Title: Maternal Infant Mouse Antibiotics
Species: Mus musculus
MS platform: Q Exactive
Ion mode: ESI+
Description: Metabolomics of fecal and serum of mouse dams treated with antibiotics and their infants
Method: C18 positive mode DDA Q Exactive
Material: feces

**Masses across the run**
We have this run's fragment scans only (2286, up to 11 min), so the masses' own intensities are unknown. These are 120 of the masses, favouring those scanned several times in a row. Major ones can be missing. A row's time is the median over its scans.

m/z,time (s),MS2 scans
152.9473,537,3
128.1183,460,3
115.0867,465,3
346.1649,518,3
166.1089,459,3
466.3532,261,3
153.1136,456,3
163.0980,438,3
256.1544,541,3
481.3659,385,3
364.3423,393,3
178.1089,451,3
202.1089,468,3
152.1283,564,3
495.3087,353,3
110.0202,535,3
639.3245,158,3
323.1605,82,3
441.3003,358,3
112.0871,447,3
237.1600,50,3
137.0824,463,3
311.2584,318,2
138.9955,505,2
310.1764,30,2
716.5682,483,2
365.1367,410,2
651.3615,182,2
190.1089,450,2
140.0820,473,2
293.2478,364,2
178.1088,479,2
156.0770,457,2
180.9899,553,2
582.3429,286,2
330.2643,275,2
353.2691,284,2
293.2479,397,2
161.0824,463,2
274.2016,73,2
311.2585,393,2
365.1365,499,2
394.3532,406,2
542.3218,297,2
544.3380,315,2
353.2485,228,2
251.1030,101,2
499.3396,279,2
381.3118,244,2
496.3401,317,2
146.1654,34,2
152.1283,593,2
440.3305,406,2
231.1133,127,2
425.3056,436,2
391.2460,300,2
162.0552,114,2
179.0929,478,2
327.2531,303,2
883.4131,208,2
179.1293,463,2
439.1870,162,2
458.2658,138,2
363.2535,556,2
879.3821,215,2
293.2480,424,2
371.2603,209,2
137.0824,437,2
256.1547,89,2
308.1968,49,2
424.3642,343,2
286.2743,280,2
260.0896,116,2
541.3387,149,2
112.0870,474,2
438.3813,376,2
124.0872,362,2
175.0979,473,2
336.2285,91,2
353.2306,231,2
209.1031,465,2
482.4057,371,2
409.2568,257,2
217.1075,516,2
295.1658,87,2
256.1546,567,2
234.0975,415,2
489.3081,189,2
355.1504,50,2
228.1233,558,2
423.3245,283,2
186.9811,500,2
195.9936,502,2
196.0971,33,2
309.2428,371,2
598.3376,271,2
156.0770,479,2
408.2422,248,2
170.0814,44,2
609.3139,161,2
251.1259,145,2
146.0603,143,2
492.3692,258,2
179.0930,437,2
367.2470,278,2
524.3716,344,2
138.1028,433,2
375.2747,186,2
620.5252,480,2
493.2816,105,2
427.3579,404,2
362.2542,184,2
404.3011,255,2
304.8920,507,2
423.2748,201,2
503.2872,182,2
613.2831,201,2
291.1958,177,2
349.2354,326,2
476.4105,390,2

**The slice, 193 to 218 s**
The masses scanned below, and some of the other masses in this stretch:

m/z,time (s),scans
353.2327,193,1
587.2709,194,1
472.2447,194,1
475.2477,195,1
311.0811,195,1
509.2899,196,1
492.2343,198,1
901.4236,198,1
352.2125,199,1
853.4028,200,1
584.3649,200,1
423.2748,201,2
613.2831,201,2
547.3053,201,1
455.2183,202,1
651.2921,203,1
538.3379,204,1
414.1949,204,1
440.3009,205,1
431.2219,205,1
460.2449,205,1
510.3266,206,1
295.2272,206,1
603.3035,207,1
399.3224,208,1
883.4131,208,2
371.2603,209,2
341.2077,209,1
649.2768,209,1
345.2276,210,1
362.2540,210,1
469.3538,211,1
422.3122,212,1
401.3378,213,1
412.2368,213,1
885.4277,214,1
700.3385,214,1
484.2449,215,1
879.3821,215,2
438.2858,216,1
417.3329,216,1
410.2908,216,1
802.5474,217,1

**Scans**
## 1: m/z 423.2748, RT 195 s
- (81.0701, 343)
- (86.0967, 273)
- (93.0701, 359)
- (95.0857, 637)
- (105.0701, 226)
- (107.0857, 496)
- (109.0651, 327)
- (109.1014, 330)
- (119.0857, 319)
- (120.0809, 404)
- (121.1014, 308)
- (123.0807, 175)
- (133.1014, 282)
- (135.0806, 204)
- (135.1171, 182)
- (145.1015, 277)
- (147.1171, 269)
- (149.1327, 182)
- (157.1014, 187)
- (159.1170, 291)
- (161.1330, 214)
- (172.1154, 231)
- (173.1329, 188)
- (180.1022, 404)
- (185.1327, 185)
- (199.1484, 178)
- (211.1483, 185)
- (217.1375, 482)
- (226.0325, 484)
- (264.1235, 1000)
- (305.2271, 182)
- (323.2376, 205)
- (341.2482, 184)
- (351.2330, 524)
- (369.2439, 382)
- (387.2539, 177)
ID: Losses from the precursor: 2 H2O to 387.2539, 3 H2O to 369.2439. Low-mass fragments fit 173.1329 C13H17+, 161.1330 C12H17+, 159.1170 C12H15+, 157.1014 C12H13+, 149.1327 C11H17+, 147.1171 C11H15+, 145.1015 C11H13+, 135.1171 C10H15+, 135.0806 C9H11O+, 133.1014 C10H13+, 123.0807 C8H11O+, 120.0809 C8H10N+, 119.0857 C9H11+, 109.1014 C8H13+, 109.0651 C7H9O+, 107.0857 C8H11+, 105.0701 C8H9+, 95.0857 C7H11+, 93.0701 C7H9+, 86.0967 C5H12N+, 81.0701 C6H9+. Commonly read as 120.0809 (phenylalanine immonium), 86.0967 (leucine or isoleucine immonium), though other structures fit.

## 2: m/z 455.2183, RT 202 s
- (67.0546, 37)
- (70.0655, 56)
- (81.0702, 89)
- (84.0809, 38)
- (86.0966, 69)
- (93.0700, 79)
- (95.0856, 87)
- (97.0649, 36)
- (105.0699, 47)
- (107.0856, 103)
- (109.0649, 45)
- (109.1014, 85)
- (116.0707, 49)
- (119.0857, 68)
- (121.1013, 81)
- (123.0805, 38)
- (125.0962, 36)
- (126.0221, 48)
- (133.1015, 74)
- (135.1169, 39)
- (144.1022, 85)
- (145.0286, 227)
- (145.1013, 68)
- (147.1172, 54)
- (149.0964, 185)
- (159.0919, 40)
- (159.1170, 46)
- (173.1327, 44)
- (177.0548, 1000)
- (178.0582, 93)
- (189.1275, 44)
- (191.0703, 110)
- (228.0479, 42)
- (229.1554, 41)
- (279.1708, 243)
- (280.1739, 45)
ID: Ion C25H31N2O6+, likely [M+H]+ of C25H30N2O6; structure open.
Assigned peaks:
  70.0655 = C4H8N+
  81.0702 = C6H9+
  86.0966 = C5H12N+
  93.0700 = C7H9+
  95.0856 = C7H11+
  105.0699 = C8H9+
  107.0856 = C8H11+
  109.0649 = C7H9O+
  109.1014 = C8H13+
  116.0707 = C5H10NO2+
  119.0857 = C9H11+
  133.1015 = C10H13+
  144.1022 = C7H14NO2+
  145.0286 = C9H5O2+
  145.1013 = C11H13+
  147.1172 = C11H15+
  149.0964 = C10H13O+
  159.0919 = C10H11N2+
  159.1170 = C12H15+
  173.1327 = C13H17+
  177.0548 = C10H9O3+
  189.1275 = C13H17O+
  191.0703 = C11H11O3+
  229.1554 = C11H21N2O3+
  279.1708 = C15H23N2O3+

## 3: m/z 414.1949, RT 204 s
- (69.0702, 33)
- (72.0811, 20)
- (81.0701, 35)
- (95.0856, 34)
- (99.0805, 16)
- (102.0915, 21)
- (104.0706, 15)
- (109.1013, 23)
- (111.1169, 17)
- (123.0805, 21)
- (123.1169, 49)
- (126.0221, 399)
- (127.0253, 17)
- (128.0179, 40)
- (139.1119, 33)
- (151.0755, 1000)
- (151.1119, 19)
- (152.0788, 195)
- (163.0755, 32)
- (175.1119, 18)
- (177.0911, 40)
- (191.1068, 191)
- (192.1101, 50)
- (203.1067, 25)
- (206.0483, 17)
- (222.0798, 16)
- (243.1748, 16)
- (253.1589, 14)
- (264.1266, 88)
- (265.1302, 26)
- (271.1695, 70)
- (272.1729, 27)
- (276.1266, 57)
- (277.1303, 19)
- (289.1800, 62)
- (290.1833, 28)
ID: Ion C20H32NO6S+, likely [M+H]+ of C20H31NO6S; structure open. Likely class: Benzopyrans.
Ranked candidates for C20H31NO6S [M+H]+:
  Cc1c(O)cc2c(c1C)OC(C)(CCCC(C)C(=O)NCCS(=O)(=O)O)CC2 (in silico): 23%
  something else: 77%
Assigned peaks:
  123.1169 = C9H15+
  126.0221 = C2H8NO3S+
  151.0755 = C9H11O2+
  177.0911 = C11H13O2+
  191.1068 = C12H15O2+
  264.1266 = C11H22NO4S+
  271.1695 = C18H23O2+
  276.1266 = C12H22NO4S+
  289.1800 = C18H25O3+

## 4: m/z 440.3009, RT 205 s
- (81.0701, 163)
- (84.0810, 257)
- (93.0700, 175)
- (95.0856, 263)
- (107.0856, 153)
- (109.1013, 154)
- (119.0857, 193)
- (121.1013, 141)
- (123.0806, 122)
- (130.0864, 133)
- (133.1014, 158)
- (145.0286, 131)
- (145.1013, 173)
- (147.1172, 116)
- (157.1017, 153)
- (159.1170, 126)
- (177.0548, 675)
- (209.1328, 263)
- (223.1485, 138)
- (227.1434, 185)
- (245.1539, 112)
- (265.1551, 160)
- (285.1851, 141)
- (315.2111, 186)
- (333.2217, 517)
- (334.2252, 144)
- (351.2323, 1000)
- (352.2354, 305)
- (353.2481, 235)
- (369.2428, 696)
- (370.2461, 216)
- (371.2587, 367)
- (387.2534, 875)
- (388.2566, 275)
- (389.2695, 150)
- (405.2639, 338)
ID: The ion is C24H42NO6+.
Assigned peaks:
  81.0701 = C6H9+
  93.0700 = C7H9+
  95.0856 = C7H11+
  107.0856 = C8H11+
  109.1013 = C8H13+
  119.0857 = C9H11+
  123.0806 = C8H11O+
  133.1014 = C10H13+
  145.0286 = C9H5O2+
  145.1013 = C11H13+
  147.1172 = C11H15+
  157.1017 = C12H13+
  159.1170 = C12H15+
  177.0548 = C10H9O3+
  209.1328 = C16H17+
  223.1485 = C17H19+
  227.1434 = C16H19O+
  351.2323 = C24H31O2+
  369.2428 = C24H33O3+
  387.2534 = C24H35O4+
  405.2639 = C24H37O5+

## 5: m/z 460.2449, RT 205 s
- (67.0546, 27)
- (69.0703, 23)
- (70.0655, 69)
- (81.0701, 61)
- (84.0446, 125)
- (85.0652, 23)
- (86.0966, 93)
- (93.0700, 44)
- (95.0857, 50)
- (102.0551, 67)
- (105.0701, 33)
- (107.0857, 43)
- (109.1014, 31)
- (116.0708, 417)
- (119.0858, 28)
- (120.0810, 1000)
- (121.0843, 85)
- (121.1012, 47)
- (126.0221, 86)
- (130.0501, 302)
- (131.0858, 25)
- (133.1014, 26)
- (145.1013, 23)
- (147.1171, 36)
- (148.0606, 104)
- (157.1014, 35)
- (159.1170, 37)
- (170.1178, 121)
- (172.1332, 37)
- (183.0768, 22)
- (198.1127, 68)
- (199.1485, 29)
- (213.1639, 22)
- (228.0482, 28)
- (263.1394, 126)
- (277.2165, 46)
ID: Ion C24H34N3O6+, likely [M+H]+ of C24H33N3O6; structure open.
Assigned peaks:
  70.0655 = C4H8N+
  81.0701 = C6H9+
  84.0446 = C4H6NO+
  86.0966 = C5H12N+
  93.0700 = C7H9+
  95.0857 = C7H11+
  102.0551 = C4H8NO2+
  107.0857 = C8H11+
  116.0708 = C5H10NO2+
  120.0810 = C8H10N+
  130.0501 = C5H8NO3+
  148.0606 = C5H10NO4+
  170.1178 = C9H16NO2+
  198.1127 = C10H16NO3+
  263.1394 = C14H19N2O3+
  277.2165 = C18H29O2+

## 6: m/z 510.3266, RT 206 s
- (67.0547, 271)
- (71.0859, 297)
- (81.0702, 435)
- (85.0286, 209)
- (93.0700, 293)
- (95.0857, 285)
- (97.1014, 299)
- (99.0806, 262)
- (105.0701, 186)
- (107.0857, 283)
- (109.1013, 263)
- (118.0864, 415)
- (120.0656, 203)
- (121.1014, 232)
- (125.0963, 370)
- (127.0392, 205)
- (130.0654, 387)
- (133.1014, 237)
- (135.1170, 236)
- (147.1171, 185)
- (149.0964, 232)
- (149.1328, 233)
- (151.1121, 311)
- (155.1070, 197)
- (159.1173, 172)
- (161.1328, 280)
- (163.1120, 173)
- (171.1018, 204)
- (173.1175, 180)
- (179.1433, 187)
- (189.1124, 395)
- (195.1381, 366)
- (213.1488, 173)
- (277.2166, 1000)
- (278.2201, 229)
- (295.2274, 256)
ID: The ion is C24H48NO10+.
Assigned peaks:
  67.0547 = C5H7+
  71.0859 = C5H11+
  81.0702 = C6H9+
  85.0286 = C4H5O2+
  93.0700 = C7H9+
  95.0857 = C7H11+
  97.1014 = C7H13+
  99.0806 = C6H11O+
  105.0701 = C8H9+
  107.0857 = C8H11+
  109.1013 = C8H13+
  125.0963 = C8H13O+
  127.0392 = C6H7O3+
  133.1014 = C10H13+
  135.1170 = C10H15+
  147.1171 = C11H15+
  149.0964 = C10H13O+
  149.1328 = C11H17+
  151.1121 = C10H15O+
  155.1070 = C9H15O2+
  159.1173 = C12H15+
  161.1328 = C12H17+
  163.1120 = C11H15O+
  171.1018 = C9H15O3+
  173.1175 = C9H17O3+
  179.1433 = C12H19O+
  189.1124 = C9H17O4+
  195.1381 = C12H19O2+
  213.1488 = C12H21O3+
  277.2166 = C18H29O2+

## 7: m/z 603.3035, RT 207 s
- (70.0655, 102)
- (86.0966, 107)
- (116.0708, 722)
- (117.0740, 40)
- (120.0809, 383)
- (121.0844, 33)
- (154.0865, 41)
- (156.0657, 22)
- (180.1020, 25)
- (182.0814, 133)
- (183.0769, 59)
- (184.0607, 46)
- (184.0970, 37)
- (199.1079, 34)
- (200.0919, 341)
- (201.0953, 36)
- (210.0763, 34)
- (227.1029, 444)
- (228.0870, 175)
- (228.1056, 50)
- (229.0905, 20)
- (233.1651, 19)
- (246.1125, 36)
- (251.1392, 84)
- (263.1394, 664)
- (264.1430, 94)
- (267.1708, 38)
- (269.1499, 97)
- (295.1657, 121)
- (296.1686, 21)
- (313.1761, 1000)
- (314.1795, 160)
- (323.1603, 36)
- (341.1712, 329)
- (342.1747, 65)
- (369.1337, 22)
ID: Ion C30H43N4O9+, likely [M+H]+ of C30H42N4O9; structure open.
Assigned peaks:
  70.0655 = C4H8N+
  86.0966 = C5H12N+
  116.0708 = C5H10NO2+
  120.0809 = C8H10N+
  154.0865 = C8H12NO2+
  182.0814 = C9H12NO3+
  183.0769 = C8H11N2O3+
  184.0607 = C8H10NO4+
  200.0919 = C9H14NO4+
  227.1029 = C10H15N2O4+
  228.0870 = C10H14NO5+
  251.1392 = C13H19N2O3+
  263.1394 = C14H19N2O3+
  269.1499 = C13H21N2O4+
  295.1657 = C15H23N2O4+
  313.1761 = C15H25N2O5+
  341.1712 = C16H25N2O6+

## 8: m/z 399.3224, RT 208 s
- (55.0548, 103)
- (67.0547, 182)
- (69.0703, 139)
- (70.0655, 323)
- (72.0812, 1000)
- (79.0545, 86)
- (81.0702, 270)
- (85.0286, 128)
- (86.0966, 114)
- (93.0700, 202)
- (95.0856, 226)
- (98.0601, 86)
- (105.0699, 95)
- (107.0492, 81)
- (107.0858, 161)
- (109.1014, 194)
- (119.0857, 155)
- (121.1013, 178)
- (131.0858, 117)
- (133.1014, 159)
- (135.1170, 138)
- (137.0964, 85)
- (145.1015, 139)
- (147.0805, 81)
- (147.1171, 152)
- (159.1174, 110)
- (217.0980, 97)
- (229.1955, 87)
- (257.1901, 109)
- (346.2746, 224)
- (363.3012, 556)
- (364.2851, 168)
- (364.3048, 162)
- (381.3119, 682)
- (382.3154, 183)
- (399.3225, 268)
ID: Ion C22H43N2O4+, likely [M+H]+ of C22H42N2O4; structure open.
Assigned peaks:
  55.0548 = C4H7+
  67.0547 = C5H7+
  69.0703 = C5H9+
  70.0655 = C4H8N+
  72.0812 = C4H10N+
  79.0545 = C6H7+
  81.0702 = C6H9+
  85.0286 = C4H5O2+
  86.0966 = C5H12N+
  93.0700 = C7H9+
  95.0856 = C7H11+
  98.0601 = C5H8NO+
  105.0699 = C8H9+
  107.0492 = C7H7O+
  107.0858 = C8H11+
  109.1014 = C8H13+
  119.0857 = C9H11+
  131.0858 = C10H11+
  133.1014 = C10H13+
  135.1170 = C10H15+
  137.0964 = C9H13O+
  145.1015 = C11H13+
  147.0805 = C10H11O+
  147.1171 = C11H15+
  159.1174 = C12H15+
  346.2746 = C22H36NO2+
  363.3012 = C22H39N2O2+
  364.2851 = C22H38NO3+
  381.3119 = C22H41N2O3+
  399.3225 = precursor

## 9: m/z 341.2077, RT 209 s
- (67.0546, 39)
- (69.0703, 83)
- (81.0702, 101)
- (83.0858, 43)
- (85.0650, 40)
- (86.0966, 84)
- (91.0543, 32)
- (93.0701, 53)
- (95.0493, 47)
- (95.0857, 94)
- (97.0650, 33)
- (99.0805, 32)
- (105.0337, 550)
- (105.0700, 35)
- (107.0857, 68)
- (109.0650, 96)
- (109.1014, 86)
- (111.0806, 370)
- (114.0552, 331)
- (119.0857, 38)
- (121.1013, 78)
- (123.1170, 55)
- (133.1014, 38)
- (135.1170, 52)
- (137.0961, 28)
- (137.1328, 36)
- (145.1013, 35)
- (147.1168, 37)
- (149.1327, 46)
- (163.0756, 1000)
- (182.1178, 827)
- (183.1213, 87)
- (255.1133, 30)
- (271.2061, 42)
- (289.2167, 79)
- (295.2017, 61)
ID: Formula C17H28N2O5 ([M+H]+), rings plus double bonds: 5. No structure assigned.
Assigned peaks:
  69.0703 = C5H9+
  81.0702 = C6H9+
  83.0858 = C6H11+
  85.0650 = C5H9O+
  86.0966 = C5H12N+
  93.0701 = C7H9+
  95.0493 = C6H7O+
  95.0857 = C7H11+
  105.0337 = C7H5O+
  107.0857 = C8H11+
  109.0650 = C7H9O+
  109.1014 = C8H13+
  111.0806 = C7H11O+
  114.0552 = C5H8NO2+
  123.1170 = C9H15+
  135.1170 = C10H15+
  149.1327 = C11H17+
  163.0756 = C10H11O2+
  182.1178 = C10H16NO2+
  295.2017 = C16H27N2O3+

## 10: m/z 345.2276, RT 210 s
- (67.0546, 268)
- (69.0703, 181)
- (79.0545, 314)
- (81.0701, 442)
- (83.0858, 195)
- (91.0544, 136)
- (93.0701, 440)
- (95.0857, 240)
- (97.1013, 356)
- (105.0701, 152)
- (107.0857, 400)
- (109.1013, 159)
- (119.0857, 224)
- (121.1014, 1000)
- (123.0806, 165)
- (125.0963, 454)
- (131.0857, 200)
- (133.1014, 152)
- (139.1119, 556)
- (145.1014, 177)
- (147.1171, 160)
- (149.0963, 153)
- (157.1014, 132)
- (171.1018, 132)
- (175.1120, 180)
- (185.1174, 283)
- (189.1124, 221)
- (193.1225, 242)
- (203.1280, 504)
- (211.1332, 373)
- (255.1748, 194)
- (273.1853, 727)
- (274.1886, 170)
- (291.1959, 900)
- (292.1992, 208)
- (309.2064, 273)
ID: Ion C18H33O6+, likely [M+H]+ of C18H32O6; structure open.
Ranked candidates for C18H32O6 [M+H]+:
  delta14-9-PhytoF, CCC(O)C=CC(O)C1CC(O)C(CCCCCCCC(=O)O)O1: 13%
  FA 18:2+4O, CCC(O)C1CC(O)C(C=CC(O)CCCCCCCC(=O)O)O1: 8%
  delta10-13-PhytoF, CCC1OC(C(O)C=CC(O)CCCCCCCC(=O)O)CC1O: 6%
  delta14-10-PhytoF, CCC(O)C=CC1OC(C(O)CCCCCCCC(=O)O)CC1O: 4%
  something else: 69%
Assigned peaks:
  67.0546 = C5H7+
  69.0703 = C5H9+
  79.0545 = C6H7+
  81.0701 = C6H9+
  83.0858 = C6H11+
  91.0544 = C7H7+
  93.0701 = C7H9+
  95.0857 = C7H11+
  97.1013 = C7H13+
  105.0701 = C8H9+
  107.0857 = C8H11+
  109.1013 = C8H13+
  119.0857 = C9H11+
  123.0806 = C8H11O+
  125.0963 = C8H13O+
  131.0857 = C10H11+
  133.1014 = C10H13+
  139.1119 = C9H15O+
  145.1014 = C11H13+
  147.1171 = C11H15+
  149.0963 = C10H13O+
  157.1014 = C12H13+
  171.1018 = C9H15O3+
  175.1120 = C12H15O+
  185.1174 = C10H17O3+
  189.1124 = C9H17O4+
  203.1280 = C10H19O4+
  211.1332 = C12H19O3+
  255.1748 = C18H23O+
  273.1853 = C18H25O2+
  291.1959 = C18H27O3+
  309.2064 = C18H29O4+

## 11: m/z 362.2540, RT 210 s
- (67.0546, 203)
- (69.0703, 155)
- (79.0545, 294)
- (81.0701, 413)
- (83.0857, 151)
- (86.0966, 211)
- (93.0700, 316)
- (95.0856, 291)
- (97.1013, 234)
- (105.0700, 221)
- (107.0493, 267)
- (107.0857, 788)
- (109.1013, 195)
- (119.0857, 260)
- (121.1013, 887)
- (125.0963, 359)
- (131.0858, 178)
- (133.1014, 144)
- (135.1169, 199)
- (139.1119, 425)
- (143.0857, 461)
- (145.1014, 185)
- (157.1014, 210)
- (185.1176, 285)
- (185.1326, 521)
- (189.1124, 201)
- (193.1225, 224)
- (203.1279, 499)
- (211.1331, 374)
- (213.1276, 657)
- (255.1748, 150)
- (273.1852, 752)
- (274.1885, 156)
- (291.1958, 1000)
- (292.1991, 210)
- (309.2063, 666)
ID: Comes out with scan 10, and the two masses fit one molecule, C18H32O6, as [M+H]+ there and [M+NH4]+ here. So this ion is probably C18H36NO6+.
Assigned peaks:
  67.0546 = C5H7+
  69.0703 = C5H9+
  79.0545 = C6H7+
  81.0701 = C6H9+
  83.0857 = C6H11+
  93.0700 = C7H9+
  95.0856 = C7H11+
  97.1013 = C7H13+
  105.0700 = C8H9+
  107.0493 = C7H7O+
  107.0857 = C8H11+
  109.1013 = C8H13+
  119.0857 = C9H11+
  125.0963 = C8H13O+
  131.0858 = C10H11+
  133.1014 = C10H13+
  135.1169 = C10H15+
  139.1119 = C9H15O+
  143.0857 = C11H11+
  145.1014 = C11H13+
  157.1014 = C12H13+
  185.1176 = C10H17O3+
  185.1326 = C14H17+
  189.1124 = C9H17O4+
  193.1225 = C12H17O2+
  203.1279 = C10H19O4+
  273.1852 = C18H25O2+
  291.1958 = C18H27O3+
  309.2063 = C18H29O4+

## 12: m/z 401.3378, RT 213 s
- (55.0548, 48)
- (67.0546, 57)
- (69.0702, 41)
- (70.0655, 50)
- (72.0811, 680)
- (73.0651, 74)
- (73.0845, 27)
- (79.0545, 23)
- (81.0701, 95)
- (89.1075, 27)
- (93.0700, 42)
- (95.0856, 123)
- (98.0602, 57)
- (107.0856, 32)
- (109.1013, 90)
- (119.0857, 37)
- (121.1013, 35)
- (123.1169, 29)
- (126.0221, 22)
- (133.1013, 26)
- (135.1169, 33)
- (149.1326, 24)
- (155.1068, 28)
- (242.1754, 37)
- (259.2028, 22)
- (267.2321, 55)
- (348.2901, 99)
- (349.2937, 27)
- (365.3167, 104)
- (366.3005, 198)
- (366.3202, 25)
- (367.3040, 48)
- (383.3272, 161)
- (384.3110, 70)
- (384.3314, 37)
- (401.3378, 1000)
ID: Ion C22H45N2O4+, likely [M+H]+ of C22H44N2O4; structure open.
Assigned peaks:
  55.0548 = C4H7+
  67.0546 = C5H7+
  69.0702 = C5H9+
  70.0655 = C4H8N+
  72.0811 = C4H10N+
  73.0651 = C4H9O+
  81.0701 = C6H9+
  93.0700 = C7H9+
  95.0856 = C7H11+
  98.0602 = C5H8NO+
  107.0856 = C8H11+
  109.1013 = C8H13+
  119.0857 = C9H11+
  123.1169 = C9H15+
  135.1169 = C10H15+
  155.1068 = C9H15O2+
  242.1754 = C13H24NO3+
  267.2321 = C17H31O2+
  348.2901 = C22H38NO2+
  365.3167 = C22H41N2O2+
  366.3005 = C22H40NO3+
  383.3272 = C22H43N2O3+
  384.3110 = C22H42NO4+
  401.3378 = precursor

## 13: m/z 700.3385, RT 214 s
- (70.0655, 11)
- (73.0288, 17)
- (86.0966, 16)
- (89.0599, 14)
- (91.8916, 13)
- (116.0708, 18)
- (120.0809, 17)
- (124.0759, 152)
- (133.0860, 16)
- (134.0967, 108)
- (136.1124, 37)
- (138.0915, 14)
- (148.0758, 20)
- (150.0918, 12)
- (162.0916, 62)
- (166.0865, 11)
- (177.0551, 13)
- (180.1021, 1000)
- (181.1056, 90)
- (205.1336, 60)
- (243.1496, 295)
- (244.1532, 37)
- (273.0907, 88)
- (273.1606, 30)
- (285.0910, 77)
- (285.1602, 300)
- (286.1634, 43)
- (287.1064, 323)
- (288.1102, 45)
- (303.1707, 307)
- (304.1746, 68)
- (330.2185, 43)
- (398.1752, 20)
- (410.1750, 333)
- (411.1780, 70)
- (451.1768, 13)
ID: Ion C35H50N5O8S+, likely [M+H]+ of C35H49N5O8S; structure open.
Ranked candidates for C35H49N5O8S [M+H]+:
  CCC1=C(C)C(Cc2[nH]c(Cc3[nH]c(CC4NC(=O)C(C)=C4CC)c(C)c3CCC(=O)O)c(CCC(=O)NCCS(=O)(=O)O)c2C)NC1=O (in silico): 6%
  CCC1=C(C)C(Cc2[nH]c(Cc3[nH]c(CC4NC(=O)C(C)=C4CC)c(C)c3CCC(=O)NCCS(=O)(=O)O)c(CCC(=O)O)c2C)NC1=O (in silico): 5%
  something else: 89%
Assigned peaks:
  124.0759 = C7H10NO+
  134.0967 = C9H12N+
  162.0916 = C10H12NO+
  180.1021 = C10H14NO2+
  205.1336 = C12H17N2O+
  243.1496 = C15H19N2O+
  303.1707 = C17H23N2O3+
  330.2185 = C19H28N3O2+
  410.1750 = C19H28N3O5S+

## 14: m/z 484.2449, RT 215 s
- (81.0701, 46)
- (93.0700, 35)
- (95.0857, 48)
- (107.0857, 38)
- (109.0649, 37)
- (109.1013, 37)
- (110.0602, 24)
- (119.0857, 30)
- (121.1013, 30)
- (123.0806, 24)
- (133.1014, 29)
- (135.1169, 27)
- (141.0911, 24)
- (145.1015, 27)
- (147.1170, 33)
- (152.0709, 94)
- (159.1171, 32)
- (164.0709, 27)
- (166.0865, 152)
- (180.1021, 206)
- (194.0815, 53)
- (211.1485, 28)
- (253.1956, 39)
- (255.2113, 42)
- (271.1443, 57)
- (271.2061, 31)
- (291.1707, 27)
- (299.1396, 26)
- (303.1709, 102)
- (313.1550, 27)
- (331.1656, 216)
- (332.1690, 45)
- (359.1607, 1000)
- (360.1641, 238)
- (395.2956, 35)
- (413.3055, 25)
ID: Ion C26H34N3O6+, likely [M+H]+ of C26H33N3O6; structure open.
Assigned peaks:
  81.0701 = C6H9+
  95.0857 = C7H11+
  152.0709 = C8H10NO2+
  166.0865 = C9H12NO2+
  180.1021 = C10H14NO2+
  194.0815 = C10H12NO3+
  255.2113 = C19H27+
  271.1443 = C16H19N2O2+
  303.1709 = C17H23N2O3+
  331.1656 = C18H23N2O4+
  359.1607 = C19H23N2O5+

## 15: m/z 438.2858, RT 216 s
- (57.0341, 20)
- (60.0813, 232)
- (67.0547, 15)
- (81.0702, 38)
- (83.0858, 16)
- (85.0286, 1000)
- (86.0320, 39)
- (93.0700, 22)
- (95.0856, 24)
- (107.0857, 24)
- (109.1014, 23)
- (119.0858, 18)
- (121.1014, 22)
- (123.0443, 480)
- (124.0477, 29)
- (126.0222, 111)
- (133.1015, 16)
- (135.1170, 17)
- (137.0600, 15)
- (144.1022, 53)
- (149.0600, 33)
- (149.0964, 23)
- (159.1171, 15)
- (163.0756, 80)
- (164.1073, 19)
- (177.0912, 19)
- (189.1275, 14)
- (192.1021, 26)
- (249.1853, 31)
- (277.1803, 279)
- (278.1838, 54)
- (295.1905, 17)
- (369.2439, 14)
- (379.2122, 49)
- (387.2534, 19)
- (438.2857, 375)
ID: Level 3: CAR 17:4;O2 | C24H39NO6 | [M+H]+.
Assigned peaks:
  60.0813 = C3H10N+
  85.0286 = C4H5O2+
  123.0443 = C7H7O2+
  144.1022 = C7H14NO2+
  163.0756 = C10H11O2+
  277.1803 = C17H25O3+
  379.2122 = C21H31O6+
  438.2857 = precursor

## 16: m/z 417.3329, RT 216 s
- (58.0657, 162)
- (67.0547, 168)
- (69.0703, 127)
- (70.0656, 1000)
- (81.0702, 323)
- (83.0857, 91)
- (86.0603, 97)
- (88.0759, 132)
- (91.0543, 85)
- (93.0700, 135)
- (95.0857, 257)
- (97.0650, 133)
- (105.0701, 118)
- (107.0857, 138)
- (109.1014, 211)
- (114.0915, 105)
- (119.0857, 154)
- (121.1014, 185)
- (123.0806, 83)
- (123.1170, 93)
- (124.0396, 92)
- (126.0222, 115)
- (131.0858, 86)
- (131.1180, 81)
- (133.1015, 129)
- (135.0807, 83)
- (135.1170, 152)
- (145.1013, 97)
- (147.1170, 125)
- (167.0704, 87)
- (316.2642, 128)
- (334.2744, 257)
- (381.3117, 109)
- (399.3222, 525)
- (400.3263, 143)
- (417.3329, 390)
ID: Ion formula probably C22H45N2O5+. Another ion of the same compound would help confirm this.
Assigned peaks:
  58.0657 = C3H8N+
  67.0547 = C5H7+
  69.0703 = C5H9+
  70.0656 = C4H8N+
  81.0702 = C6H9+
  83.0857 = C6H11+
  86.0603 = C4H8NO+
  88.0759 = C4H10NO+
  91.0543 = C7H7+
  93.0700 = C7H9+
  95.0857 = C7H11+
  97.0650 = C6H9O+
  105.0701 = C8H9+
  107.0857 = C8H11+
  109.1014 = C8H13+
  114.0915 = C6H12NO+
  119.0857 = C9H11+
  123.0806 = C8H11O+
  123.1170 = C9H15+
  124.0396 = C6H6NO2+
  131.0858 = C10H11+
  131.1180 = C6H15N2O+
  133.1015 = C10H13+
  135.0807 = C9H11O+
  135.1170 = C10H15+
  145.1013 = C11H13+
  147.1170 = C11H15+
  167.0704 = C9H11O3+
  316.2642 = C21H34NO+
  334.2744 = C21H36NO2+
  381.3117 = C22H41N2O3+
  399.3222 = C22H43N2O4+
  417.3329 = precursor

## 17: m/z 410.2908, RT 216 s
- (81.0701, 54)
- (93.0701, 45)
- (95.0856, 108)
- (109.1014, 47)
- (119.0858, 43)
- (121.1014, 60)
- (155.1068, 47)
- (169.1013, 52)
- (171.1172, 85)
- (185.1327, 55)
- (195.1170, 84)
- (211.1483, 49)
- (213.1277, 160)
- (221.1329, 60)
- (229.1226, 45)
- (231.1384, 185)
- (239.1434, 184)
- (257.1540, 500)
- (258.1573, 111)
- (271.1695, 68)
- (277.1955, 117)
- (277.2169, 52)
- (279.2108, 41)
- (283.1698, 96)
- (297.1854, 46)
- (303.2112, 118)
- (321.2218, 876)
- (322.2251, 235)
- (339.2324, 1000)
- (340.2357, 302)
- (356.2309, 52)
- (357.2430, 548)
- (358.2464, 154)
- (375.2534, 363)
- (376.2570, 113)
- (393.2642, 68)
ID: Ion C23H40NO5+, likely [M+NH4]+ of C23H36O5; structure open.
Ranked candidates for C23H36O5 [M+NH4]+:
  CC(CC(=O)O)C1CCC2C3C(=O)CC4CC(O)CCC4(C)C3CC(O)C12C: 48%
  CC12CCC(O)CC1CC(=O)C1C2CC(O)C2(C)C(CCCC(=O)O)CCC12: 5%
  CC(CCC(=O)O)C1CCC2C3C(O)CC4CC(O)CCC4(C)C3CC3OC312: 4%
  something else: 43%
Assigned peaks:
  81.0701 = C6H9+
  93.0701 = C7H9+
  95.0856 = C7H11+
  109.1014 = C8H13+
  119.0858 = C9H11+
  155.1068 = C9H15O2+
  169.1013 = C13H13+
  171.1172 = C13H15+
  185.1327 = C14H17+
  195.1170 = C15H15+
  211.1483 = C16H19+
  213.1277 = C15H17O+
  221.1329 = C17H17+
  277.1955 = C21H25+
  277.2169 = C18H29O2+
  279.2108 = C21H27+
  297.1854 = C20H25O2+
  321.2218 = C23H29O+
  339.2324 = C23H31O2+
  357.2430 = C23H33O3+
  375.2534 = C23H35O4+
  393.2642 = C23H37O5+

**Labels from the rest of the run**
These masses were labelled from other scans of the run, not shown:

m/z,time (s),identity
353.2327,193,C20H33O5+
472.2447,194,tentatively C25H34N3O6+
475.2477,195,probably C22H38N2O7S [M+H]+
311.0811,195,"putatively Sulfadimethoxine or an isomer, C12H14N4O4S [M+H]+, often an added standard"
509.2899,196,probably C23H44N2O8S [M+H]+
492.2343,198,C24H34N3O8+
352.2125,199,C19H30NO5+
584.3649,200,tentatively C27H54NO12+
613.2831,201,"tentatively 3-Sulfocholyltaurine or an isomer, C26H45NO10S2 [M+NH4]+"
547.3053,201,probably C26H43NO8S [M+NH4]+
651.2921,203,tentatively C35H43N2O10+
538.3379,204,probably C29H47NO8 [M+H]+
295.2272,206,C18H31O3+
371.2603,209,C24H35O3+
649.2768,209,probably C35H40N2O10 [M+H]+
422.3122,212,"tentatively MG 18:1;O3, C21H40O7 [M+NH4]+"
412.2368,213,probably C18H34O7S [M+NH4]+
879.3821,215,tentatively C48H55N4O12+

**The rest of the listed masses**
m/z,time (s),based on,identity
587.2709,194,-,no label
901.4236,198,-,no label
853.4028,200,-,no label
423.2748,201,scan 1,no label
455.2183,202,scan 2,probably C25H30N2O6 [M+H]+
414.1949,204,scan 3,probably C20H31NO6S [M+H]+
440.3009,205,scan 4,C24H42NO6+
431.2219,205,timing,probably [M+NH4]+ of the molecule that gives 414.1949 (C20H31NO6S)
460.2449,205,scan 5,probably C24H33N3O6 [M+H]+
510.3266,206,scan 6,C24H48NO10+
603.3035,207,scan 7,probably C30H42N4O9 [M+H]+
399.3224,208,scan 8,probably C22H42N2O4 [M+H]+
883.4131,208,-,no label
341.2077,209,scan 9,probably C17H28N2O5 [M+H]+
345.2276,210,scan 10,probably C18H32O6 [M+H]+
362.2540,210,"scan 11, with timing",probably [M+NH4]+ of the molecule that gives 345.2276 (C18H32O6)
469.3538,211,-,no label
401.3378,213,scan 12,probably C22H44N2O4 [M+H]+
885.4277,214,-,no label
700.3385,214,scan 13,probably C35H49N5O8S [M+H]+
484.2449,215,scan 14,probably C26H33N3O6 [M+H]+
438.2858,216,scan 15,"CAR 17:4;O2, C24H39NO6 [M+H]+"
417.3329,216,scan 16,tentatively C22H45N2O5+
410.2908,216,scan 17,probably C23H36O5 [M+NH4]+
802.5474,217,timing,probably [2M+NH4]+ of the molecule that gives 410.2908 (C23H36O5)

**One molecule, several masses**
- At 204 s, 2 masses probably come from one molecule, C20H31NO6S: 414.1949 [M+H]+ and 431.2219 [M+NH4]+.
- At 210 s, 2 masses probably come from one molecule, C18H32O6: 345.2276 [M+H]+ and 362.2540 [M+NH4]+.
- At 216 s, 2 masses probably come from one molecule, C23H36O5: 410.2908 [M+NH4]+ and 802.5474 [2M+NH4]+.